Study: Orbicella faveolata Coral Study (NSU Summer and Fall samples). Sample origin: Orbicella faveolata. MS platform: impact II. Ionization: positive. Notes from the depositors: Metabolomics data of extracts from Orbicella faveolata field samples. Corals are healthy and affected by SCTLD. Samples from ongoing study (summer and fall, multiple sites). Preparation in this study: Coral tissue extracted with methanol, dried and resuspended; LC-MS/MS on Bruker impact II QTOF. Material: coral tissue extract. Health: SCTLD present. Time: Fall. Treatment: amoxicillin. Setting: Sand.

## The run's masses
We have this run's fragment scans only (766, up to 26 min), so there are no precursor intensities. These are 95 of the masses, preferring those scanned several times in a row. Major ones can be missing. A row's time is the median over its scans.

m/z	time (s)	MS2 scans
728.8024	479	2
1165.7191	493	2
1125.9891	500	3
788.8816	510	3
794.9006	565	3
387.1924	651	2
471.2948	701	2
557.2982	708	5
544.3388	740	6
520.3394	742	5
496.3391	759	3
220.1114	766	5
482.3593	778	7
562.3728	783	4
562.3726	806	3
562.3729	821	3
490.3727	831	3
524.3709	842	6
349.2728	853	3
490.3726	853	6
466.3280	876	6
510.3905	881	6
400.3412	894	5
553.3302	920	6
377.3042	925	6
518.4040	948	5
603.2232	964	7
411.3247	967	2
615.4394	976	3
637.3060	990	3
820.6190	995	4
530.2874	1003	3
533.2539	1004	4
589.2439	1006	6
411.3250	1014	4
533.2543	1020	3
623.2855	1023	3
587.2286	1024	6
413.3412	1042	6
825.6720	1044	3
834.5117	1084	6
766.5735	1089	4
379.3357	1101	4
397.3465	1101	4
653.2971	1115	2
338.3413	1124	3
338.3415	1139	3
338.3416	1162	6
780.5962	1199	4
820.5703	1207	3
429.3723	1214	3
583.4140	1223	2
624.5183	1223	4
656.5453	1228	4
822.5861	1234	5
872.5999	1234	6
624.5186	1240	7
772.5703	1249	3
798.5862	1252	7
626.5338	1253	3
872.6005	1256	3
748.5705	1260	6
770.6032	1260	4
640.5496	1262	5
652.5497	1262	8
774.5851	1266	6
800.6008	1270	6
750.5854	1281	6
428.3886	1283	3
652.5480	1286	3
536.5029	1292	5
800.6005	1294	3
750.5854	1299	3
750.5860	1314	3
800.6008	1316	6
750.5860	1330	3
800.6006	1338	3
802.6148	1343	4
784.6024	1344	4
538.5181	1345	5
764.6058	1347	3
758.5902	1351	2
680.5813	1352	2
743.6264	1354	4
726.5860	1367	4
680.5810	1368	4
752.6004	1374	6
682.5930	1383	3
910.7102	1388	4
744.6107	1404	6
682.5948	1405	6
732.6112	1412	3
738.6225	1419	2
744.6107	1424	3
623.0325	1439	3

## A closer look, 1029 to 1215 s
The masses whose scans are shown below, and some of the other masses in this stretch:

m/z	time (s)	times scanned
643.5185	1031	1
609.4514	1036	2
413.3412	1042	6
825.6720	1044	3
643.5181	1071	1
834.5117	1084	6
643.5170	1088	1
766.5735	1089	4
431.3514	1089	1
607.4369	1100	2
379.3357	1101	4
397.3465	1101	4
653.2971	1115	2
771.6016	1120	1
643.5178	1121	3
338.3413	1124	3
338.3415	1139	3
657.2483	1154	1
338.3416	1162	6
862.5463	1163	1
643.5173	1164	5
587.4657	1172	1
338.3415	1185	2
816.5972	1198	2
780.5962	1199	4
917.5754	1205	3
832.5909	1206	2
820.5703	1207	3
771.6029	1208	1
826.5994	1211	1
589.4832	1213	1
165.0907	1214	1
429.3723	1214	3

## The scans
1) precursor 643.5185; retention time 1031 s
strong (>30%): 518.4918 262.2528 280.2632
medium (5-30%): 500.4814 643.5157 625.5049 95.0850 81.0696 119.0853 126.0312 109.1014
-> Likely formula C36H71N2O5P ([M+H]+, ion C36H72N2O5P+).
Structure candidates for C36H71N2O5P [M+H]+, most likely first: CCCCCCCCCC=CCCC=CC(O)C(COP(=O)(O)CCN)NC(=O)CCCCCCCCCCCCCCC 57%; not listed 43%
Annotated peaks: 643.5157 C36H72N2O5P+ precursor; 625.5049 C36H70N2O4P+ (loss of H2O); 518.4918 C34H64NO2+; 500.4814 C34H62NO+; 280.2632 C18H34NO+; 262.2528 C18H32N+; 126.0312 C2H9NO3P+; 119.0853 C9H11+; 109.1014 C8H13+; 95.0850 C7H11+; 81.0696 C6H9+

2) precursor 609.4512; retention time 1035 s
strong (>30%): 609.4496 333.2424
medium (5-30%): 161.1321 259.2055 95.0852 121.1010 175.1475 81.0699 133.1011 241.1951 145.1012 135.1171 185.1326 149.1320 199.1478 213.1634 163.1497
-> Ion formula probably C39H61O5+.
Annotated peaks: 609.4496 C39H61O5+ precursor; 333.2424 C21H33O3+; 259.2055 C18H27O+; 241.1951 C18H25+; 213.1634 C16H21+; 199.1478 C15H19+; 185.1326 C14H17+; 175.1475 C13H19+; 161.1321 C12H17+; 149.1320 C11H17+; 145.1012 C11H13+; 135.1171 C10H15+; 133.1011 C10H13+; 121.1010 C9H13+; 95.0852 C7H11+; 81.0699 C6H9+

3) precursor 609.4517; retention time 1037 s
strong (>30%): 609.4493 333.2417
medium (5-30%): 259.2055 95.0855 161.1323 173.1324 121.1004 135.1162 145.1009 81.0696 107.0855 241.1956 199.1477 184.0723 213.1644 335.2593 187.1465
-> Ion formula probably C39H61O5+.
Annotated peaks: 609.4493 C39H61O5+ precursor; 333.2417 C21H33O3+; 259.2055 C18H27O+; 199.1477 C15H19+; 173.1324 C13H17+; 161.1323 C12H17+; 145.1009 C11H13+; 135.1162 C10H15+; 121.1004 C9H13+; 107.0855 C8H11+; 95.0855 C7H11+; 81.0696 C6H9+

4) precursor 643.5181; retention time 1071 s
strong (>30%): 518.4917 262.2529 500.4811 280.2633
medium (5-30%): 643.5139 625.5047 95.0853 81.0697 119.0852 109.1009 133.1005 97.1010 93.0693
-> Likely formula C36H71N2O5P ([M+H]+, ion C36H72N2O5P+).
Structure candidates for C36H71N2O5P [M+H]+, most likely first: CCCCCCCCCC=CCCC=CC(O)C(COP(=O)(O)CCN)NC(=O)CCCCCCCCCCCCCCC 57%; not listed 43%
Annotated peaks: 643.5139 C36H72N2O5P+ precursor; 625.5047 C36H70N2O4P+ (loss of H2O); 518.4917 C34H64NO2+; 500.4811 C34H62NO+; 280.2633 C18H34NO+; 262.2529 C18H32N+; 133.1005 C10H13+; 119.0852 C9H11+; 109.1009 C8H13+; 97.1010 C7H13+; 95.0853 C7H11+; 93.0693 C7H9+; 81.0697 C6H9+

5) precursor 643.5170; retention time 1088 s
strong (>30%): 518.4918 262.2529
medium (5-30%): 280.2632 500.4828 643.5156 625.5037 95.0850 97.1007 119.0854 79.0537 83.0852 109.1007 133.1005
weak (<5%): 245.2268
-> Likely formula C36H71N2O5P ([M+H]+, ion C36H72N2O5P+).
Structure candidates for C36H71N2O5P [M+H]+, most likely first: CCCCCCCCCC=CCCC=CC(O)C(COP(=O)(O)CCN)NC(=O)CCCCCCCCCCCCCCC 57%; not listed 43%
Annotated peaks: 643.5156 C36H72N2O5P+ precursor; 625.5037 C36H70N2O4P+ (loss of H2O); 518.4918 C34H64NO2+; 500.4828 C34H62NO+; 280.2632 C18H34NO+; 262.2529 C18H32N+; 245.2268 C18H29+; 133.1005 C10H13+; 119.0854 C9H11+; 109.1007 C8H13+; 97.1007 C7H13+; 95.0850 C7H11+; 83.0852 C6H11+; 79.0537 C6H7+

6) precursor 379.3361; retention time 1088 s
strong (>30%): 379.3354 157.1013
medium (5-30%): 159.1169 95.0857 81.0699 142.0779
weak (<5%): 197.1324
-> Ion formula probably C28H43+.
Structure candidates, most likely first: Cc1c2c(cc3c1CCC1(C)C3CCC1C(C)CCC(C)C(C)C)CC(O)CC2 as [M+H-H2O]+ 7%; Cc1c2c(cc3c1CCC1(C)C3CCC1C(C)CCC(C)C(C)C)CCC=C2 as [M+H]+ 6%; not listed 87%
Annotated peaks: 379.3354 C28H43+ precursor; 197.1324 C15H17+; 159.1169 C12H15+; 157.1013 C12H13+; 95.0857 C7H11+; 81.0699 C6H9+

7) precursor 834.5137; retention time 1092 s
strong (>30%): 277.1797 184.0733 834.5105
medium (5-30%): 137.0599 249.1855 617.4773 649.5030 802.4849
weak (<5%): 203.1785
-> Neutral losses: CH4O to 802.4849. By mass alone: 137.0599 C8H9O2+. No formula scored well. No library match.

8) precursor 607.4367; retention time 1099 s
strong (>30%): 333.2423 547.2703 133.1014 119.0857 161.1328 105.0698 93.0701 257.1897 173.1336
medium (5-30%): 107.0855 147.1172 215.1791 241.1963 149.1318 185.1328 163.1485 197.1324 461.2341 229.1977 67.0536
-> Ion formula probably C39H59O5+.
Annotated peaks: 333.2423 C21H33O3+; 257.1897 C18H25O+; 215.1791 C16H23+; 197.1324 C15H17+; 185.1328 C14H17+; 163.1485 C12H19+; 161.1328 C12H17+; 149.1318 C11H17+; 147.1172 C11H15+; 133.1014 C10H13+; 119.0857 C9H11+; 107.0855 C8H11+; 105.0698 C8H9+; 93.0701 C7H9+; 67.0536 C5H7+

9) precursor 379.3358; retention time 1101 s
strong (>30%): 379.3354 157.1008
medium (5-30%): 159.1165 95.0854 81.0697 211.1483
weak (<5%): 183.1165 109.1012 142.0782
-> Ion formula probably C28H43+.
Structure candidates, most likely first: Cc1c2c(cc3c1CCC1(C)C3CCC1C(C)CCC(C)C(C)C)CC(O)CC2 as [M+H-H2O]+ 7%; Cc1c2c(cc3c1CCC1(C)C3CCC1C(C)CCC(C)C(C)C)CCC=C2 as [M+H]+ 6%; not listed 87%
Annotated peaks: 379.3354 C28H43+ precursor; 211.1483 C16H19+; 183.1165 C14H15+; 159.1165 C12H15+; 157.1008 C12H13+; 109.1012 C8H13+; 95.0854 C7H11+; 81.0697 C6H9+

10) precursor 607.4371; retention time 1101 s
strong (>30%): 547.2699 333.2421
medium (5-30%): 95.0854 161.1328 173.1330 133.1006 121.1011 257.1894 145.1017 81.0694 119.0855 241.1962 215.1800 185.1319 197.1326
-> Ion formula probably C39H59O5+.
Annotated peaks: 333.2421 C21H33O3+; 257.1894 C18H25O+; 197.1326 C15H17+; 185.1319 C14H17+; 161.1328 C12H17+; 145.1017 C11H13+; 133.1006 C10H13+; 121.1011 C9H13+; 119.0855 C9H11+; 95.0854 C7H11+; 81.0694 C6H9+

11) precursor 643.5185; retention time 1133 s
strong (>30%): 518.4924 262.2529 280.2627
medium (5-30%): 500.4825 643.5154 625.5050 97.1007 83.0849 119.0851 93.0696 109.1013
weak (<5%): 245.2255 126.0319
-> Likely formula C36H71N2O5P ([M+H]+, ion C36H72N2O5P+).
Structure candidates for C36H71N2O5P [M+H]+, most likely first: CCCCCCCCCC=CCCC=CC(O)C(COP(=O)(O)CCN)NC(=O)CCCCCCCCCCCCCCC 57%; not listed 43%
Annotated peaks: 643.5154 C36H72N2O5P+ precursor; 625.5050 C36H70N2O4P+ (loss of H2O); 518.4924 C34H64NO2+; 500.4825 C34H62NO+; 280.2627 C18H34NO+; 262.2529 C18H32N+; 245.2255 C18H29+; 126.0319 C2H9NO3P+; 119.0851 C9H11+; 109.1013 C8H13+; 97.1007 C7H13+; 93.0696 C7H9+; 83.0849 C6H11+

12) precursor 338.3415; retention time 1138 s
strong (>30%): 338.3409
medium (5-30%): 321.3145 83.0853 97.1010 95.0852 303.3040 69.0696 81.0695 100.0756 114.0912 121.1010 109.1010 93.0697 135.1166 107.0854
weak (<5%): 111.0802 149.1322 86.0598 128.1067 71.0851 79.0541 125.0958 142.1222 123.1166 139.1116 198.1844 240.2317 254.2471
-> Likely formula C22H43NO ([M+H]+, ion C22H44NO+). Class: Fatty Acyls.
Annotated peaks: 338.3409 C22H44NO+ precursor; 321.3145 C22H41O+ (loss of NH3); 303.3040 C22H39+ (loss of H2O + NH3); 254.2471 C16H32NO+ (loss of C6H12); 240.2317 C15H30NO+ (loss of C7H14); 198.1844 C12H24NO+; 149.1322 C11H17+; 142.1222 C8H16NO+; 139.1116 C9H15O+; 135.1166 C10H15+; 128.1067 C7H14NO+; 125.0958 C8H13O+; 123.1166 C9H15+; 121.1010 C9H13+; 114.0912 C6H12NO+; 111.0802 C7H11O+; 109.1010 C8H13+; 107.0854 C8H11+; 100.0756 C5H10NO+; 97.1010 C7H13+; 95.0852 C7H11+; 93.0697 C7H9+; 86.0598 C4H8NO+; 83.0853 C6H11+; 81.0695 C6H9+; 79.0541 C6H7+; 71.0851 C5H11+; 69.0696 C5H9+

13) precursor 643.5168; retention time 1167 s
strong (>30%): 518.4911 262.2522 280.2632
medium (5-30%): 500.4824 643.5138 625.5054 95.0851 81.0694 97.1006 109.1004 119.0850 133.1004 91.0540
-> Likely formula C36H71N2O5P ([M+H]+, ion C36H72N2O5P+).
Structure candidates for C36H71N2O5P [M+H]+, most likely first: CCCCCCCCCC=CCCC=CC(O)C(COP(=O)(O)CCN)NC(=O)CCCCCCCCCCCCCCC 57%; not listed 43%
Annotated peaks: 643.5138 C36H72N2O5P+ precursor; 625.5054 C36H70N2O4P+ (loss of H2O); 518.4911 C34H64NO2+; 500.4824 C34H62NO+; 280.2632 C18H34NO+; 262.2522 C18H32N+; 133.1004 C10H13+; 119.0850 C9H11+; 109.1004 C8H13+; 97.1006 C7H13+; 95.0851 C7H11+; 91.0540 C7H7+; 81.0694 C6H9+

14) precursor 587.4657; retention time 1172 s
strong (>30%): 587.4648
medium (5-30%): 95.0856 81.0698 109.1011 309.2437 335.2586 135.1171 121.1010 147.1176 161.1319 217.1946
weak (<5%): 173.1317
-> Ion formula probably C37H63O5+.
Annotated peaks: 587.4648 C37H63O5+ precursor; 335.2586 C21H35O3+; 217.1946 C16H25+; 173.1317 C13H17+; 161.1319 C12H17+; 135.1171 C10H15+; 121.1010 C9H13+; 109.1011 C8H13+; 95.0856 C7H11+; 81.0698 C6H9+

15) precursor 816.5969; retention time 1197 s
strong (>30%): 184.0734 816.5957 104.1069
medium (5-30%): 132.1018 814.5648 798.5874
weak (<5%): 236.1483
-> By mass alone: 132.1018 C6H14NO2+, 104.1069 C5H14NO+. No formula scored well. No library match.

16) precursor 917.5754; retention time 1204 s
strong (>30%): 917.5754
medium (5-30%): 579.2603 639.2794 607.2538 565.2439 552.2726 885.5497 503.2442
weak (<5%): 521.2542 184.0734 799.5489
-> Ion formula probably C56H77N4O7+.
Structure candidates for C56H76N4O7 [M+H]+, most likely first: C=Cc1c(C)c2cc3nc(c4c5nc(cc6[nH]c(cc1[nH]2)c(C)c6CC)C(C)=C5C(=O)OC4(OC)C(=O)OC)C(CCC(=O)OCC=C(C)CCCC(C)CCCC(C)CCCC(C)C)C3C 50%; not listed 50%
Annotated peaks: 917.5754 C56H77N4O7+ precursor; 885.5497 C55H73N4O6+ (loss of CH4O); 639.2794 C36H39N4O7+; 607.2538 C35H35N4O6+; 579.2603 C34H35N4O5+; 565.2439 C33H33N4O5+; 552.2726 C35H38NO5+

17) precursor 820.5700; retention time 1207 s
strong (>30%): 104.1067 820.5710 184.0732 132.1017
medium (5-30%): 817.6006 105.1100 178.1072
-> By mass alone: 132.1017 C6H14NO2+, 104.1067 C5H14NO+. No formula scored well. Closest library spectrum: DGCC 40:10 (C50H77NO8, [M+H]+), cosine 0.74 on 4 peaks; too weak to name it.

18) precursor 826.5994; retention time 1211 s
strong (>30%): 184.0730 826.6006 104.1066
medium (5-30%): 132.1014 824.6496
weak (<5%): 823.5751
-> By mass alone: 132.1014 C6H14NO2+, 104.1066 C5H14NO+. No formula scored well. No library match.

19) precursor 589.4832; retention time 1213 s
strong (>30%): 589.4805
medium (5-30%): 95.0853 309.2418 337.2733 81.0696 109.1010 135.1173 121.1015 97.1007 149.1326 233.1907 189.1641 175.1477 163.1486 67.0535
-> Ion formula probably C37H65O5+.
Annotated peaks: 589.4805 C37H65O5+ precursor; 337.2733 C21H37O3+; 309.2418 C19H33O3+; 189.1641 C14H21+; 175.1477 C13H19+; 163.1486 C12H19+; 149.1326 C11H17+; 135.1173 C10H15+; 121.1015 C9H13+; 109.1010 C8H13+; 97.1007 C7H13+; 95.0853 C7H11+; 81.0696 C6H9+; 67.0535 C5H7+

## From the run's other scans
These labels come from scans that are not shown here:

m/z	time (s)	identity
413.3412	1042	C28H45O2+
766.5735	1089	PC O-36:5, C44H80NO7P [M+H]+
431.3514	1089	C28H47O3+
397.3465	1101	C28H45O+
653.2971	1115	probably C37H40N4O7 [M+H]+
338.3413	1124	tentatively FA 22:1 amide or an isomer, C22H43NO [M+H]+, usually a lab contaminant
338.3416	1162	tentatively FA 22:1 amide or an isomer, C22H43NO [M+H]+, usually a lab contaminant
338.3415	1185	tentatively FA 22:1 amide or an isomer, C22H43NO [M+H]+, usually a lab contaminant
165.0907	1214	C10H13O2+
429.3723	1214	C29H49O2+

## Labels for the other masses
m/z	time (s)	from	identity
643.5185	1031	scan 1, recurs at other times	probably C36H71N2O5P [M+H]+ (perhaps background, or a peak's tail)
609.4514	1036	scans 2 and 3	tentatively C39H61O5+
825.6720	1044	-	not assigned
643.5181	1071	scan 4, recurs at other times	probably C36H71N2O5P [M+H]+ (perhaps background, or a peak's tail)
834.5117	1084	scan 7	not assigned
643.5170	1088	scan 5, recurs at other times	probably C36H71N2O5P [M+H]+ (perhaps background, or a peak's tail)
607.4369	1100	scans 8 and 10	tentatively C39H59O5+
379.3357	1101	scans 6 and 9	tentatively C28H43+
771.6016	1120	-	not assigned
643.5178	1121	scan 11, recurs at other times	probably C36H71N2O5P [M+H]+ (perhaps background, or a peak's tail)
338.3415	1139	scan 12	probably C22H43NO [M+H]+
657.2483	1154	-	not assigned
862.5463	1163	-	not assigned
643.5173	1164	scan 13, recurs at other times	probably C36H71N2O5P [M+H]+ (perhaps background, or a peak's tail)
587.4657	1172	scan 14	tentatively C37H63O5+
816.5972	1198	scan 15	not assigned
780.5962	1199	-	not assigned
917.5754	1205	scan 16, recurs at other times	tentatively C56H77N4O7+ (perhaps background, or a peak's tail)
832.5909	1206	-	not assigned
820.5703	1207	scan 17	not assigned
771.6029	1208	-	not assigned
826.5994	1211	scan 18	not assigned
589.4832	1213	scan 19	tentatively C37H65O5+